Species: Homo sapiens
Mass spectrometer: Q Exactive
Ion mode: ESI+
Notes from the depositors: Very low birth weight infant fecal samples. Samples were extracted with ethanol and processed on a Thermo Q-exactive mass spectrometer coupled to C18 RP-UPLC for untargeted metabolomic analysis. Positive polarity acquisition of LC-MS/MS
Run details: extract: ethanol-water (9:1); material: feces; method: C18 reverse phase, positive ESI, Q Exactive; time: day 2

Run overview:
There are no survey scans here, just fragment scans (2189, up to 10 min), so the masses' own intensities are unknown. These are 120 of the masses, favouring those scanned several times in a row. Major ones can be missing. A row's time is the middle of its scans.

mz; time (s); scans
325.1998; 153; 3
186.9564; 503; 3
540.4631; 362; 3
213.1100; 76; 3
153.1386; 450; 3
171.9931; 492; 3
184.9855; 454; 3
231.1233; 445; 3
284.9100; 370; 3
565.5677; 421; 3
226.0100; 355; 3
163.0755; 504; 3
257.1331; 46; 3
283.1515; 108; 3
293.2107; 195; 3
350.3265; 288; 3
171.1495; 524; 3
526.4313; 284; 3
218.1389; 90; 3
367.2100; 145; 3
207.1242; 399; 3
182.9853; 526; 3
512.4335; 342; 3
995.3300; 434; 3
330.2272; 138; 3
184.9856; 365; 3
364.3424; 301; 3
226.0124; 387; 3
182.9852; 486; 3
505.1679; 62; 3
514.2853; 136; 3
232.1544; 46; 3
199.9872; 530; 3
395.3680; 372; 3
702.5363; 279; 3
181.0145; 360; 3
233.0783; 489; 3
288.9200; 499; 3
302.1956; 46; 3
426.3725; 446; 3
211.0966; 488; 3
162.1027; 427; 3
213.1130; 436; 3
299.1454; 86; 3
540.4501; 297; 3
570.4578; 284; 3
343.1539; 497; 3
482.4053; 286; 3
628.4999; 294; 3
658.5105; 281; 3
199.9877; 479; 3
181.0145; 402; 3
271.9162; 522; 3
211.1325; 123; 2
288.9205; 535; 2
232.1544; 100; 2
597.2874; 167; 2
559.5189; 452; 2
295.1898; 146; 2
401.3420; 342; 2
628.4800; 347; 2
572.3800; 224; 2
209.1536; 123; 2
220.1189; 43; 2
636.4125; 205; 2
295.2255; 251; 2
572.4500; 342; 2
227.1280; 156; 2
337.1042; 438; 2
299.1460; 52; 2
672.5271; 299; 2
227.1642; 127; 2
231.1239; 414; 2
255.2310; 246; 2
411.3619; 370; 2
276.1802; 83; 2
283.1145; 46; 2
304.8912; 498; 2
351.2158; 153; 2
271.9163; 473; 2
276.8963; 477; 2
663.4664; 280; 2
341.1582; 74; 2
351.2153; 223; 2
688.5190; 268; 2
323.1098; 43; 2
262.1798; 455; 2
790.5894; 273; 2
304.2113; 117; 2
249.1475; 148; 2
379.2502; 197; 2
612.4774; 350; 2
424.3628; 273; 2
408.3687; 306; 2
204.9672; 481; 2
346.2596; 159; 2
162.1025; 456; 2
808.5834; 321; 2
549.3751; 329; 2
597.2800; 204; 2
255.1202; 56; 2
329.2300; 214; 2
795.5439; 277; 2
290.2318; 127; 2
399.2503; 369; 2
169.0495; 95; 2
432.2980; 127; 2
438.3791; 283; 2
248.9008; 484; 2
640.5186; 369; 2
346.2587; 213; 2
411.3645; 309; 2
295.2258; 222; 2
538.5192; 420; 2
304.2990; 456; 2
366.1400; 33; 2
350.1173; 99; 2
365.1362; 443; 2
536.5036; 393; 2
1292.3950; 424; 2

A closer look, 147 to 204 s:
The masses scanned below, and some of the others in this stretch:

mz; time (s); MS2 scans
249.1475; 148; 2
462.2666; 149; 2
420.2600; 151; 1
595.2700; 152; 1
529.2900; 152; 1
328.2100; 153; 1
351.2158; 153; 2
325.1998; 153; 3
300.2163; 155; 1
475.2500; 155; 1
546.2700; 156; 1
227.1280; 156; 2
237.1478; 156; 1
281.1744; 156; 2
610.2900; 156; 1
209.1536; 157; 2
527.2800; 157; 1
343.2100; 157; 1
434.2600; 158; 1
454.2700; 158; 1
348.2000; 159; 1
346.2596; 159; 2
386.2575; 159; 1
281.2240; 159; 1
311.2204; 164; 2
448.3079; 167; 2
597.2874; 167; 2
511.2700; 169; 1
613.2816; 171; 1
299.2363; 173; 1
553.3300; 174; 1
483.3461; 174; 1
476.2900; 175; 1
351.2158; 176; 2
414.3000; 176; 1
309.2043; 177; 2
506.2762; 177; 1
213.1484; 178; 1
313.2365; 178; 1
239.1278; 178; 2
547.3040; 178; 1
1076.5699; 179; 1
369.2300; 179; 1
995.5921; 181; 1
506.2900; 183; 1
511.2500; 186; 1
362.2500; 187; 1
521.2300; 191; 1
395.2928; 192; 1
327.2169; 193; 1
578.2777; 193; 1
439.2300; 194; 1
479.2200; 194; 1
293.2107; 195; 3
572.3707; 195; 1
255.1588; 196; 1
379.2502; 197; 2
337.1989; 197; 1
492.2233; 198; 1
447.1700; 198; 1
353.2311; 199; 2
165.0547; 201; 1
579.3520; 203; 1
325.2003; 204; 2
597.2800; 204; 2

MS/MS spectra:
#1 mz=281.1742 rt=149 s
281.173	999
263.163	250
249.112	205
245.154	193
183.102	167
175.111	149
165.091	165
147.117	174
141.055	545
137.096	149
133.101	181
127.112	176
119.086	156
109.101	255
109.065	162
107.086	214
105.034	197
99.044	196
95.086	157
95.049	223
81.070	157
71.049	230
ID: Precursor loses H2O to 263.163, 2 H2O to 245.154. Tentative formulas, best first: C16H25O4+ 0.85. If right, neutral C16H24O4, [M+H]+. Assuming C16H25O4+: fragments: 263.163 C16H23O3+, 245.154 C16H21O2+, 183.102 C10H15O3+, 175.111 C12H15O+, 165.091 C10H13O2+, 147.117 C11H15+, 141.055 C7H9O3+, 137.096 C9H13O+, 133.101 C10H13+, 127.112 C8H15O+, 119.086 C9H11+, 109.101 C8H13+, 109.065 C7H9O+, 107.086 C8H11+, 105.034 C7H5O+, 99.044 C5H7O2+, 95.086 C7H11+, 95.049 C6H7O+, 81.070 C6H9+, 71.049 C4H7O+. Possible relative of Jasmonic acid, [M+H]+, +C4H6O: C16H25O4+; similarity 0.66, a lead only.

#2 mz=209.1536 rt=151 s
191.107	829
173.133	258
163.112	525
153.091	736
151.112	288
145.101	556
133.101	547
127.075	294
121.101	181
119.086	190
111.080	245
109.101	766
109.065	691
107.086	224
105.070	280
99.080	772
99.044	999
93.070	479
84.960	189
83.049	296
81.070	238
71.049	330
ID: Ion C13H21O2+, likely [M+H]+ of C13H20O2; structure open. Confidence 0.85.
Peak assignments:
- 173.133 = C13H17+
- 163.112 = C11H15O+
- 153.091 = C9H13O2+
- 151.112 = C10H15O+
- 145.101 = C11H13+
- 133.101 = C10H13+
- 127.075 = C7H11O2+
- 119.086 = C9H11+
- 111.080 = C7H11O+
- 109.101 = C8H13+
- 109.065 = C7H9O+
- 107.086 = C8H11+
- 105.070 = C8H9+
- 99.080 = C6H11O+
- 99.044 = C5H7O2+
- 93.070 = C7H9+
- 83.049 = C5H7O+
- 81.070 = C6H9+
- 71.049 = C4H7O+

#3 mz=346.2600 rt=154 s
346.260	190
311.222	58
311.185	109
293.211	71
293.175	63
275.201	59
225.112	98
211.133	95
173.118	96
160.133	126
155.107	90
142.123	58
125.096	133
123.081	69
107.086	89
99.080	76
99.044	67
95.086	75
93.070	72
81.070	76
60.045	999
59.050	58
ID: Ion formula probably C18H36NO5+. A better scan would help confirm this. Confidence 0.69.
Peak assignments:
- 346.260 = C18H36NO5+ precursor
- 311.222 = C18H31O4+
- 293.211 = C18H29O3+
- 275.201 = C18H27O2+
- 173.118 = C9H17O3+
- 160.133 = C8H18NO2+
- 155.107 = C9H15O2+
- 125.096 = C8H13O+
- 123.081 = C8H11O+
- 107.086 = C8H11+
- 99.080 = C6H11O+
- 99.044 = C5H7O2+
- 95.086 = C7H11+
- 93.070 = C7H9+
- 81.070 = C6H9+
- 59.050 = C3H7O+

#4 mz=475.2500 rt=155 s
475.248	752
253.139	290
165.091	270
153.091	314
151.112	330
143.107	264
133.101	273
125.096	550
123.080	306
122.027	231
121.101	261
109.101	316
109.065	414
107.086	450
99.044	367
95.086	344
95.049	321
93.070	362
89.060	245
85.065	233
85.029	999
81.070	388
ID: Ion C22H39N2O7S+, likely [M+H]+ of C22H38N2O7S; structure open. A better scan would help confirm this. Confidence 0.71.
Peak assignments:
- 475.248 = C22H39N2O7S+ precursor
- 253.139 = C9H21N2O6+
- 165.091 = C10H13O2+
- 153.091 = C9H13O2+
- 151.112 = C10H15O+
- 143.107 = C8H15O2+
- 133.101 = C10H13+
- 125.096 = C8H13O+
- 123.080 = C8H11O+
- 122.027 = C3H8NO2S+
- 109.101 = C8H13+
- 109.065 = C7H9O+
- 107.086 = C8H11+
- 99.044 = C5H7O2+
- 95.086 = C7H11+
- 95.049 = C6H7O+
- 93.070 = C7H9+
- 89.060 = C4H9O2+
- 85.065 = C5H9O+
- 85.029 = C4H5O2+
- 81.070 = C6H9+

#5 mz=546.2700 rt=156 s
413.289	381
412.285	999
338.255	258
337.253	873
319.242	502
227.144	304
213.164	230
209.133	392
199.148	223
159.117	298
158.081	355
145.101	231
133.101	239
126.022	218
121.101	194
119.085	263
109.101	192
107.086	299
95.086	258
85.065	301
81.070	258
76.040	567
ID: [M+H]+ of C26H43NO9S; a weak lead is CC(CCC(=O)NCC(=O)O)C1CCC2C3C(O)CC4CC(OS(=O)(=O)O)CCC4(C)C3CC(O)C12C or something close to it. Confidence 0.52. Likely class: Steroids and steroid derivatives.
Peak assignments:
- 412.285 = C23H40O6+•
- 337.253 = C24H33O+
- 319.242 = C24H31+
- 227.144 = C16H19O+
- 213.164 = C16H21+
- 209.133 = C16H17+
- 199.148 = C15H19+
- 159.117 = C12H15+
- 158.081 = C7H12NO3+
- 145.101 = C11H13+
- 133.101 = C10H13+
- 126.022 = C2H8NO3S+
- 119.085 = C9H11+
- 109.101 = C8H13+
- 107.086 = C8H11+
- 95.086 = C7H11+
- 85.065 = C5H9O+
- 81.070 = C6H9+
- 76.040 = C2H6NO2+
Candidates for C26H43NO9S [M+H]+, with the chance of each:
- CC(CCC(=O)NCC(=O)O)C1CCC2C3C(O)CC4CC(OS(=O)(=O)O)CCC4(C)C3CC(O)C12C (0.12)
- CC(CCC(=O)NCC(=O)O)C1CCC2C3C(OS(=O)(=O)O)CC4CC(O)CCC4(C)C3CC(O)C12C (0.06)
- something else (0.82)

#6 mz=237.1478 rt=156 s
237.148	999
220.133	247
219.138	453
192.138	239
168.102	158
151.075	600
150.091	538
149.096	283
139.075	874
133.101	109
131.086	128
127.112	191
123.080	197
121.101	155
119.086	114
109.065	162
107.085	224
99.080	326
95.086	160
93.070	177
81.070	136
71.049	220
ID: Ion C14H21O3+, likely [M+H]+ of C14H20O3; structure open. Confidence 0.86.
Peak assignments:
- 237.148 = C14H21O3+ precursor
- 219.138 = C14H19O2+
- 151.075 = C9H11O2+
- 149.096 = C10H13O+
- 139.075 = C8H11O2+
- 133.101 = C10H13+
- 131.086 = C10H11+
- 127.112 = C8H15O+
- 123.080 = C8H11O+
- 119.086 = C9H11+
- 109.065 = C7H9O+
- 107.085 = C8H11+
- 99.080 = C6H11O+
- 95.086 = C7H11+
- 93.070 = C7H9+
- 81.070 = C6H9+
- 71.049 = C4H7O+

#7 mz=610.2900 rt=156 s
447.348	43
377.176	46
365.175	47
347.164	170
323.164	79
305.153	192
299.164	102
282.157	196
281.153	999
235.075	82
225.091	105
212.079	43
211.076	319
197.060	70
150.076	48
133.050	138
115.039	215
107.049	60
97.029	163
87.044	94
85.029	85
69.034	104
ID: [M+NH4]+ of C30H40O12; a weak lead is Aceroside III, OCC1(O)COC(OCC2OC(OC3CCCCc4ccc(O)c(c4)Oc4ccc(cc4)CC3)C(O)C(O)C2O)C1O or something close to it. Confidence 0.52.
Peak assignments:
- 323.164 = C21H23O3+
- 305.153 = C21H21O2+
- 299.164 = C19H23O3+
- 281.153 = C19H21O2+
- 235.075 = C16H11O2+
- 225.091 = C15H13O2+
- 211.076 = C14H11O2+
- 197.060 = C13H9O2+
- 150.076 = C5H12NO4+
- 133.050 = C5H9O4+
- 115.039 = C5H7O3+
- 107.049 = C7H7O+
- 97.029 = C5H5O2+
- 87.044 = C4H7O2+
- 85.029 = C4H5O2+
- 69.034 = C4H5O+
Candidates for C30H40O12 [M+NH4]+, with the chance of each:
- Aceroside III, OCC1(O)COC(OCC2OC(OC3CCCCc4ccc(O)c(c4)Oc4ccc(cc4)CC3)C(O)C(O)C2O)C1O (0.34)
- OCC1(O)COC(OCC2OC(OC3CCCCc4ccc(O)c(c4)Oc4cccc(c4)CC3)C(O)C(O)C2O)C1O (0.13)
- something else (0.53)

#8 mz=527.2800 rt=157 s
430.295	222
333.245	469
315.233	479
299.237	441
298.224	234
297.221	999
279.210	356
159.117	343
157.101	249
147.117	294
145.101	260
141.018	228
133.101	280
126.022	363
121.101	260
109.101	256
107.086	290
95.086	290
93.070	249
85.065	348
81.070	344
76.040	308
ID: Fragments with one fitting formula: 159.117 C12H15+, 157.101 C12H13+, 147.117 C11H15+, 145.101 C11H13+, 133.101 C10H13+, 109.101 C8H13+, 107.086 C8H11+, 95.086 C7H11+, 93.070 C7H9+, 81.070 C6H9+, 76.040 C2H6NO2+.

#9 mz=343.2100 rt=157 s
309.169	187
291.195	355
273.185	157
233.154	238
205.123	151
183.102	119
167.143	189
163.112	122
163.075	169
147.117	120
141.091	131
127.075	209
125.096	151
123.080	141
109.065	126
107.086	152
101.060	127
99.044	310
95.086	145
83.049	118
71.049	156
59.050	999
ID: Ion formula probably C18H31O6+. Confidence 0.78.
Peak assignments:
- 309.169 = C17H25O5+
- 233.154 = C15H21O2+
- 183.102 = C10H15O3+
- 167.143 = C11H19O+
- 163.112 = C11H15O+
- 163.075 = C10H11O2+
- 147.117 = C11H15+
- 141.091 = C8H13O2+
- 127.075 = C7H11O2+
- 125.096 = C8H13O+
- 123.080 = C8H11O+
- 109.065 = C7H9O+
- 107.086 = C8H11+
- 101.060 = C5H9O2+
- 99.044 = C5H7O2+
- 95.086 = C7H11+
- 83.049 = C5H7O+
- 71.049 = C4H7O+
- 59.050 = C3H7O+

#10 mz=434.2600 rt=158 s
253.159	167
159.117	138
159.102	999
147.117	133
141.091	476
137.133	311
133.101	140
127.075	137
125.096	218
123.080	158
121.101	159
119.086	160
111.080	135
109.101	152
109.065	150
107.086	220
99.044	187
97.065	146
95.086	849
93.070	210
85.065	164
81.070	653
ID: Ion C21H40NO6S+, likely [M+H]+ of C21H39NO6S; structure open. Confidence 0.74.
Peak assignments:
- 253.159 = C18H21O+
- 159.117 = C12H15+
- 159.102 = C8H15O3+
- 147.117 = C11H15+
- 141.091 = C8H13O2+
- 137.133 = C10H17+
- 133.101 = C10H13+
- 127.075 = C7H11O2+
- 125.096 = C8H13O+
- 123.080 = C8H11O+
- 119.086 = C9H11+
- 111.080 = C7H11O+
- 109.101 = C8H13+
- 109.065 = C7H9O+
- 107.086 = C8H11+
- 99.044 = C5H7O2+
- 97.065 = C6H9O+
- 95.086 = C7H11+
- 93.070 = C7H9+
- 85.065 = C5H9O+
- 81.070 = C6H9+

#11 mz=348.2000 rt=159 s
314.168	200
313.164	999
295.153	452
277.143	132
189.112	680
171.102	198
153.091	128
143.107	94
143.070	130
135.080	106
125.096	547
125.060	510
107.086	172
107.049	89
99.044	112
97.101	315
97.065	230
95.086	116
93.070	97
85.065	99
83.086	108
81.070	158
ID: Ion formula probably C16H30NO7+.
Peak assignments:
- 313.164 = C16H25O6+
- 295.153 = C16H23O5+
- 277.143 = C16H21O4+
- 189.112 = C9H17O4+
- 171.102 = C9H15O3+
- 153.091 = C9H13O2+
- 143.107 = C8H15O2+
- 143.070 = C7H11O3+
- 135.080 = C9H11O+
- 125.096 = C8H13O+
- 125.060 = C7H9O2+
- 107.086 = C8H11+
- 107.049 = C7H7O+
- 99.044 = C5H7O2+
- 97.101 = C7H13+
- 97.065 = C6H9O+
- 95.086 = C7H11+
- 93.070 = C7H9+
- 85.065 = C5H9O+
- 83.086 = C6H11+
- 81.070 = C6H9+

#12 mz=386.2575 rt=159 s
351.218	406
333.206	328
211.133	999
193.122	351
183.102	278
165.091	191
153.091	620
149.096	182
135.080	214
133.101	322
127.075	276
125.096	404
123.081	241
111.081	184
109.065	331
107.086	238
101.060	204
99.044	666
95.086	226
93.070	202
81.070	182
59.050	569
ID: Fragments with one fitting formula: 133.101 C10H13+, 107.086 C8H11+, 95.086 C7H11+, 93.070 C7H9+, 81.070 C6H9+, 59.050 C3H7O+.

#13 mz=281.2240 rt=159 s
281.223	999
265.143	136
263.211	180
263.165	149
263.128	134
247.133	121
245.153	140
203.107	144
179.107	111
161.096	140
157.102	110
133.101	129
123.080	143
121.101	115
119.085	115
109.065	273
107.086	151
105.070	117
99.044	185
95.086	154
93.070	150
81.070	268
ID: Ion C16H29N2O2+, likely [M+H]+ of C16H28N2O2; structure open. A better scan would help confirm this. Confidence 0.74.
Peak assignments:
- 281.223 = C16H29N2O2+ precursor
- 263.211 = C16H27N2O+
- 179.107 = C11H15O2+
- 133.101 = C10H13+
- 123.080 = C8H11O+
- 119.085 = C9H11+
- 109.065 = C7H9O+
- 107.086 = C8H11+
- 105.070 = C8H9+
- 99.044 = C5H7O2+
- 95.086 = C7H11+
- 93.070 = C7H9+
- 81.070 = C6H9+

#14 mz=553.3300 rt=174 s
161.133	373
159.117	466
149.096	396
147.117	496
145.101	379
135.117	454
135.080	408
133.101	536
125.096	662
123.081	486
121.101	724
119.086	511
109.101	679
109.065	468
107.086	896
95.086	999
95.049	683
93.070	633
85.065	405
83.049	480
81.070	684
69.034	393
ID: Ion formula probably C29H49N2O6S+. A better scan would help confirm this. Confidence 0.69.
Peak assignments:
- 161.133 = C12H17+
- 159.117 = C12H15+
- 149.096 = C10H13O+
- 147.117 = C11H15+
- 145.101 = C11H13+
- 135.117 = C10H15+
- 135.080 = C9H11O+
- 133.101 = C10H13+
- 125.096 = C8H13O+
- 123.081 = C8H11O+
- 119.086 = C9H11+
- 109.101 = C8H13+
- 109.065 = C7H9O+
- 107.086 = C8H11+
- 95.086 = C7H11+
- 95.049 = C6H7O+
- 93.070 = C7H9+
- 85.065 = C5H9O+
- 83.049 = C5H7O+
- 81.070 = C6H9+
- 69.034 = C4H5O+

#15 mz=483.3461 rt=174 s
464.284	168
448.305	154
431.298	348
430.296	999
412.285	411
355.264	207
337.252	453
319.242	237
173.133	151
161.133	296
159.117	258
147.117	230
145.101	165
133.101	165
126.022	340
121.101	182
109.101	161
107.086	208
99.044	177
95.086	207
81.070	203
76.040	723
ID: Likely glycohyocholic acid, CC(CCC(=O)NCC(=O)O)C1CCC2C3C(O)C(O)C4CC(O)CCC4(C)C3CCC12C or a close isomer (C26H43NO6, [M+NH4]+). Confidence 0.77. Likely class: Steroids and steroid derivatives.
Peak assignments:
- 448.305 = C26H42NO5+
- 430.296 = C26H40NO4+
- 412.285 = C26H38NO3+
- 355.264 = C24H35O2+
- 337.252 = C24H33O+
- 319.242 = C24H31+
- 173.133 = C13H17+
- 161.133 = C12H17+
- 159.117 = C12H15+
- 147.117 = C11H15+
- 145.101 = C11H13+
- 133.101 = C10H13+
- 109.101 = C8H13+
- 107.086 = C8H11+
- 99.044 = C5H7O2+
- 95.086 = C7H11+
- 81.070 = C6H9+
- 76.040 = C2H6NO2+
Candidates for C26H43NO6 [M+NH4]+, with the chance of each:
- glycohyocholic acid, CC(CCC(=O)NCC(=O)O)C1CCC2C3C(O)C(O)C4CC(O)CCC4(C)C3CCC12C (0.42)
- CC(CCC(=O)NCC(=O)O)C1CCC2C3(O)CCC4CC(O)CCC4(C)C3CC(O)C12C (0.06)
- CC(CCC(=O)NCC(=O)O)C1CCC2C3CC(O)C4(O)CC(O)CCC4(C)C3CCC12C (0.05)
- something else (0.47)

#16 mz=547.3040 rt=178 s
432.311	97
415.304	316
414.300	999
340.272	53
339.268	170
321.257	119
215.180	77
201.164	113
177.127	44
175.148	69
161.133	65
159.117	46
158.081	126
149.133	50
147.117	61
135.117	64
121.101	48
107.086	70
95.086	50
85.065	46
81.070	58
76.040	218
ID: [M+NH4]+ of C26H43NO8S; a weak lead is CC(CCC(=O)NCC(=O)O)C1CCC2C3C(O)CC4CC(OS(=O)(=O)O)CCC4(C)C3CCC12C or something close to it. Confidence 0.51. Likely class: Steroids and steroid derivatives.
Peak assignments:
- 339.268 = C24H35O+
- 215.180 = C16H23+
- 201.164 = C15H21+
- 177.127 = C12H17O+
- 175.148 = C13H19+
- 161.133 = C12H17+
- 159.117 = C12H15+
- 158.081 = C7H12NO3+
- 149.133 = C11H17+
- 147.117 = C11H15+
- 135.117 = C10H15+
- 107.086 = C8H11+
- 95.086 = C7H11+
- 85.065 = C5H9O+
- 81.070 = C6H9+
- 76.040 = C2H6NO2+
Candidates for C26H43NO8S [M+NH4]+, with the chance of each:
- CC(CCC(=O)NCC(=O)O)C1CCC2C3C(O)CC4CC(OS(=O)(=O)O)CCC4(C)C3CCC12C (0.21)
- glycodeoxycholic acid 3-sulfate, CC(CCC(=O)NCC(=O)O)C1CCC2C3CCC4CC(OS(=O)(=O)O)CCC4(C)C3CC(O)C12C (0.05)
- glycochenodeoxycholic acid 7-sulfate, CC(CCC(=O)NCC(=O)O)C1CCC2C3C(OS(=O)(=O)O)CC4CC(O)CCC4(C)C3CCC12C (0.03)
- something else (0.71)

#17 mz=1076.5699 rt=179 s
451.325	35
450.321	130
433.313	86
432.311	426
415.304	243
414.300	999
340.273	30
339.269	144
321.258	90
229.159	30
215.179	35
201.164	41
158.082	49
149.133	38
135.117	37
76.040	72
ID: Comes out with scan 16, and together they fit one molecule, C26H43NO8S, as [M+NH4]+ there and [2M+NH4]+ here. That would make the ion C52H90N3O16S2+.
Peak assignments:
- 432.311 = C26H42NO4+
- 414.300 = C26H40NO3+
- 339.269 = C24H35O+
- 201.164 = C15H21+
- 158.082 = C7H12NO3+
- 76.040 = C2H6NO2+

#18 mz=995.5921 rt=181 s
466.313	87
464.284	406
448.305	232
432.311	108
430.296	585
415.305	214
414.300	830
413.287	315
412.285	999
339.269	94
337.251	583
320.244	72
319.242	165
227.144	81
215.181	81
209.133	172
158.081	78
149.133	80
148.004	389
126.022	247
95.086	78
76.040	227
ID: Fragments with one fitting formula: 149.133 C11H17+, 95.086 C7H11+, 76.040 C2H6NO2+.

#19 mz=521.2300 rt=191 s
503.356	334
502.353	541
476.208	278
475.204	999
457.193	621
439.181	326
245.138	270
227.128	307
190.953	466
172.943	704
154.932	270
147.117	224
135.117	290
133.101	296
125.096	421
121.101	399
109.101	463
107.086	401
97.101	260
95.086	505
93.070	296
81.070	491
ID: Fragments with one fitting formula: 147.117 C11H15+, 135.117 C10H15+, 133.101 C10H13+, 109.101 C8H13+, 107.086 C8H11+, 97.101 C7H13+, 95.086 C7H11+, 93.070 C7H9+, 81.070 C6H9+.

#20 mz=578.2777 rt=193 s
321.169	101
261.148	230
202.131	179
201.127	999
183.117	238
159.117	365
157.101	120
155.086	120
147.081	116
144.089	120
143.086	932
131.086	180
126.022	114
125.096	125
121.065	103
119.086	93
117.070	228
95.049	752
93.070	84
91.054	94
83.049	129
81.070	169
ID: Ion C26H44NO13+, likely [M+NH4]+ of C26H40O13; structure open. Confidence 0.88.
Peak assignments:
- 321.169 = C18H25O5+
- 261.148 = C16H21O3+
- 201.127 = C14H17O+
- 183.117 = C14H15+
- 159.117 = C12H15+
- 157.101 = C12H13+
- 155.086 = C12H11+
- 147.081 = C10H11O+
- 143.086 = C11H11+
- 131.086 = C10H11+
- 125.096 = C8H13O+
- 121.065 = C8H9O+
- 119.086 = C9H11+
- 117.070 = C9H9+
- 95.049 = C6H7O+
- 93.070 = C7H9+
- 91.054 = C7H7+
- 83.049 = C5H7O+
- 81.070 = C6H9+

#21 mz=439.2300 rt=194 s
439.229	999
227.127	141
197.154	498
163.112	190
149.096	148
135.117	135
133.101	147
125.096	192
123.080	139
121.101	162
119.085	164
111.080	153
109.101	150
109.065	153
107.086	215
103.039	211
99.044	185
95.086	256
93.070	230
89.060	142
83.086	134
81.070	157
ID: Ion C21H36NaO8+, likely [M+Na]+ of C21H36O8; structure open. A better scan would help confirm this. Confidence 0.89.
Peak assignments:
- 439.229 = C21H36NaO8+ precursor
- 227.127 = C12H19O4+
- 197.154 = C12H21O2+
- 163.112 = C11H15O+
- 149.096 = C10H13O+
- 135.117 = C10H15+
- 133.101 = C10H13+
- 125.096 = C8H13O+
- 123.080 = C8H11O+
- 119.085 = C9H11+
- 111.080 = C7H11O+
- 109.101 = C8H13+
- 109.065 = C7H9O+
- 107.086 = C8H11+
- 103.039 = C4H7O3+
- 99.044 = C5H7O2+
- 95.086 = C7H11+
- 93.070 = C7H9+
- 89.060 = C4H9O2+
- 83.086 = C6H11+
- 81.070 = C6H9+

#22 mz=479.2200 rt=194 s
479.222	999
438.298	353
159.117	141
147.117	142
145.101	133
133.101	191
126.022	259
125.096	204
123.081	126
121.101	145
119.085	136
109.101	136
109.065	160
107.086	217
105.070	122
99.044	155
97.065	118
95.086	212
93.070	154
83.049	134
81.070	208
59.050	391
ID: Fragments with one fitting formula: 159.117 C12H15+, 147.117 C11H15+, 145.101 C11H13+, 133.101 C10H13+, 119.085 C9H11+, 109.101 C8H13+, 107.086 C8H11+, 105.070 C8H9+, 95.086 C7H11+, 93.070 C7H9+, 81.070 C6H9+, 59.050 C3H7O+.

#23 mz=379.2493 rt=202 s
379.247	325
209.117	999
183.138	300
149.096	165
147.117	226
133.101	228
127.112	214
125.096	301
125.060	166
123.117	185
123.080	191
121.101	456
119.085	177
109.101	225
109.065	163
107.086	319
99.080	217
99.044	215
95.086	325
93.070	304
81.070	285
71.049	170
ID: Ion C22H35O5+, likely [M+H]+ of C22H34O5; structure open. A better scan would help confirm this. Confidence 0.71.
Peak assignments:
- 379.247 = C22H35O5+ precursor
- 209.117 = C12H17O3+
- 183.138 = C11H19O2+
- 149.096 = C10H13O+
- 147.117 = C11H15+
- 133.101 = C10H13+
- 127.112 = C8H15O+
- 125.096 = C8H13O+
- 125.060 = C7H9O2+
- 123.117 = C9H15+
- 123.080 = C8H11O+
- 119.085 = C9H11+
- 109.101 = C8H13+
- 109.065 = C7H9O+
- 107.086 = C8H11+
- 99.080 = C6H11O+
- 99.044 = C5H7O2+
- 95.086 = C7H11+
- 93.070 = C7H9+
- 81.070 = C6H9+
- 71.049 = C4H7O+

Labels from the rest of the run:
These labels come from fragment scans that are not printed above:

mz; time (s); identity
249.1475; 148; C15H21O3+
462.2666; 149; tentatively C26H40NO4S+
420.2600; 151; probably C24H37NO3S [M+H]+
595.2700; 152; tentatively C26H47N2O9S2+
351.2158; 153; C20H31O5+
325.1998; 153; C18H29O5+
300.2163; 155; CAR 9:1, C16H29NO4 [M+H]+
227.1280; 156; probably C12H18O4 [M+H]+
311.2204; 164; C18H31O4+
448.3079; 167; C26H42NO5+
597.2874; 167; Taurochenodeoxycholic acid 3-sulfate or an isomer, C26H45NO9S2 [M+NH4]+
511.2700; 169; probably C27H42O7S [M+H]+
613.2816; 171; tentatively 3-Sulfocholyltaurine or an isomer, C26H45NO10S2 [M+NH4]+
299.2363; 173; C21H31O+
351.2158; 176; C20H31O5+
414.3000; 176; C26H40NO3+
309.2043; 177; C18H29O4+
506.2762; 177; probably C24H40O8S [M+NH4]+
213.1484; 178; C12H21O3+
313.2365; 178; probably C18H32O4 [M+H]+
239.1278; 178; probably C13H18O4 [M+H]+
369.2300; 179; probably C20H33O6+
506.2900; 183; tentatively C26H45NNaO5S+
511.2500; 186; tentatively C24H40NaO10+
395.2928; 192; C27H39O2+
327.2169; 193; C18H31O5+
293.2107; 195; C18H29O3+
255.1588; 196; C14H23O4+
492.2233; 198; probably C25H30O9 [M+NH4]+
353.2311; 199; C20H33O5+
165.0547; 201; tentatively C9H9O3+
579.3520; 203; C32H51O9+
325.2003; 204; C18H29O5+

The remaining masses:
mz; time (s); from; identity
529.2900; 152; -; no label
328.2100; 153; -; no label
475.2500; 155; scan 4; probably C22H38N2O7S [M+H]+
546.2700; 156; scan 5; tentatively CC(CCC(=O)NCC(=O)O)C1CCC2C3C(O)CC4CC(OS(=O)(=O)O)CCC4(C)C3CC(O)C12C or an isomer, C26H43NO9S [M+H]+
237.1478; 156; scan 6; probably C14H20O3 [M+H]+
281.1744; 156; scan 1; no label
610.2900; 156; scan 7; tentatively Aceroside III or an isomer, C30H40O12 [M+NH4]+
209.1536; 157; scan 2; probably C13H20O2 [M+H]+
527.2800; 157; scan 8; no label
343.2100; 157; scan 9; tentatively C18H31O6+
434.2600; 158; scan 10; probably C21H39NO6S [M+H]+
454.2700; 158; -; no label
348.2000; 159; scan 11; tentatively C16H30NO7+
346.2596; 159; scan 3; tentatively C18H36NO5+
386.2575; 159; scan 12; no label
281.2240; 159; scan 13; probably C16H28N2O2 [M+H]+
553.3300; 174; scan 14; tentatively C29H49N2O6S+
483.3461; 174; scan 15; likely glycohyocholic acid or an isomer, C26H43NO6 [M+NH4]+
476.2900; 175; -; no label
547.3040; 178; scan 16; tentatively CC(CCC(=O)NCC(=O)O)C1CCC2C3C(O)CC4CC(OS(=O)(=O)O)CCC4(C)C3CCC12C or an isomer, C26H43NO8S [M+NH4]+
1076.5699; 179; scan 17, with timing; probably [2M+NH4]+ of the molecule that gives 547.3040 (C26H43NO8S)
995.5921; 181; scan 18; no label
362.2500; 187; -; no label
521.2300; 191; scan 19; no label
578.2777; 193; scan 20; probably C26H40O13 [M+NH4]+
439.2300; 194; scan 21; probably C21H36O8 [M+Na]+
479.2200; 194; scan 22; no label
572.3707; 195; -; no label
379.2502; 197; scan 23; probably C22H34O5 [M+H]+
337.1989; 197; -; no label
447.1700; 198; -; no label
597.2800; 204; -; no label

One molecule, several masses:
- At 178 s, 2 masses probably come from one molecule, tentatively CC(CCC(=O)NCC(=O)O)C1CCC2C3C(O)CC4CC(OS(=O)(=O)O)CCC4(C)C3CCC12C or an isomer (C26H43NO8S): 547.3040 [M+NH4]+ and 1076.5699 [2M+NH4]+.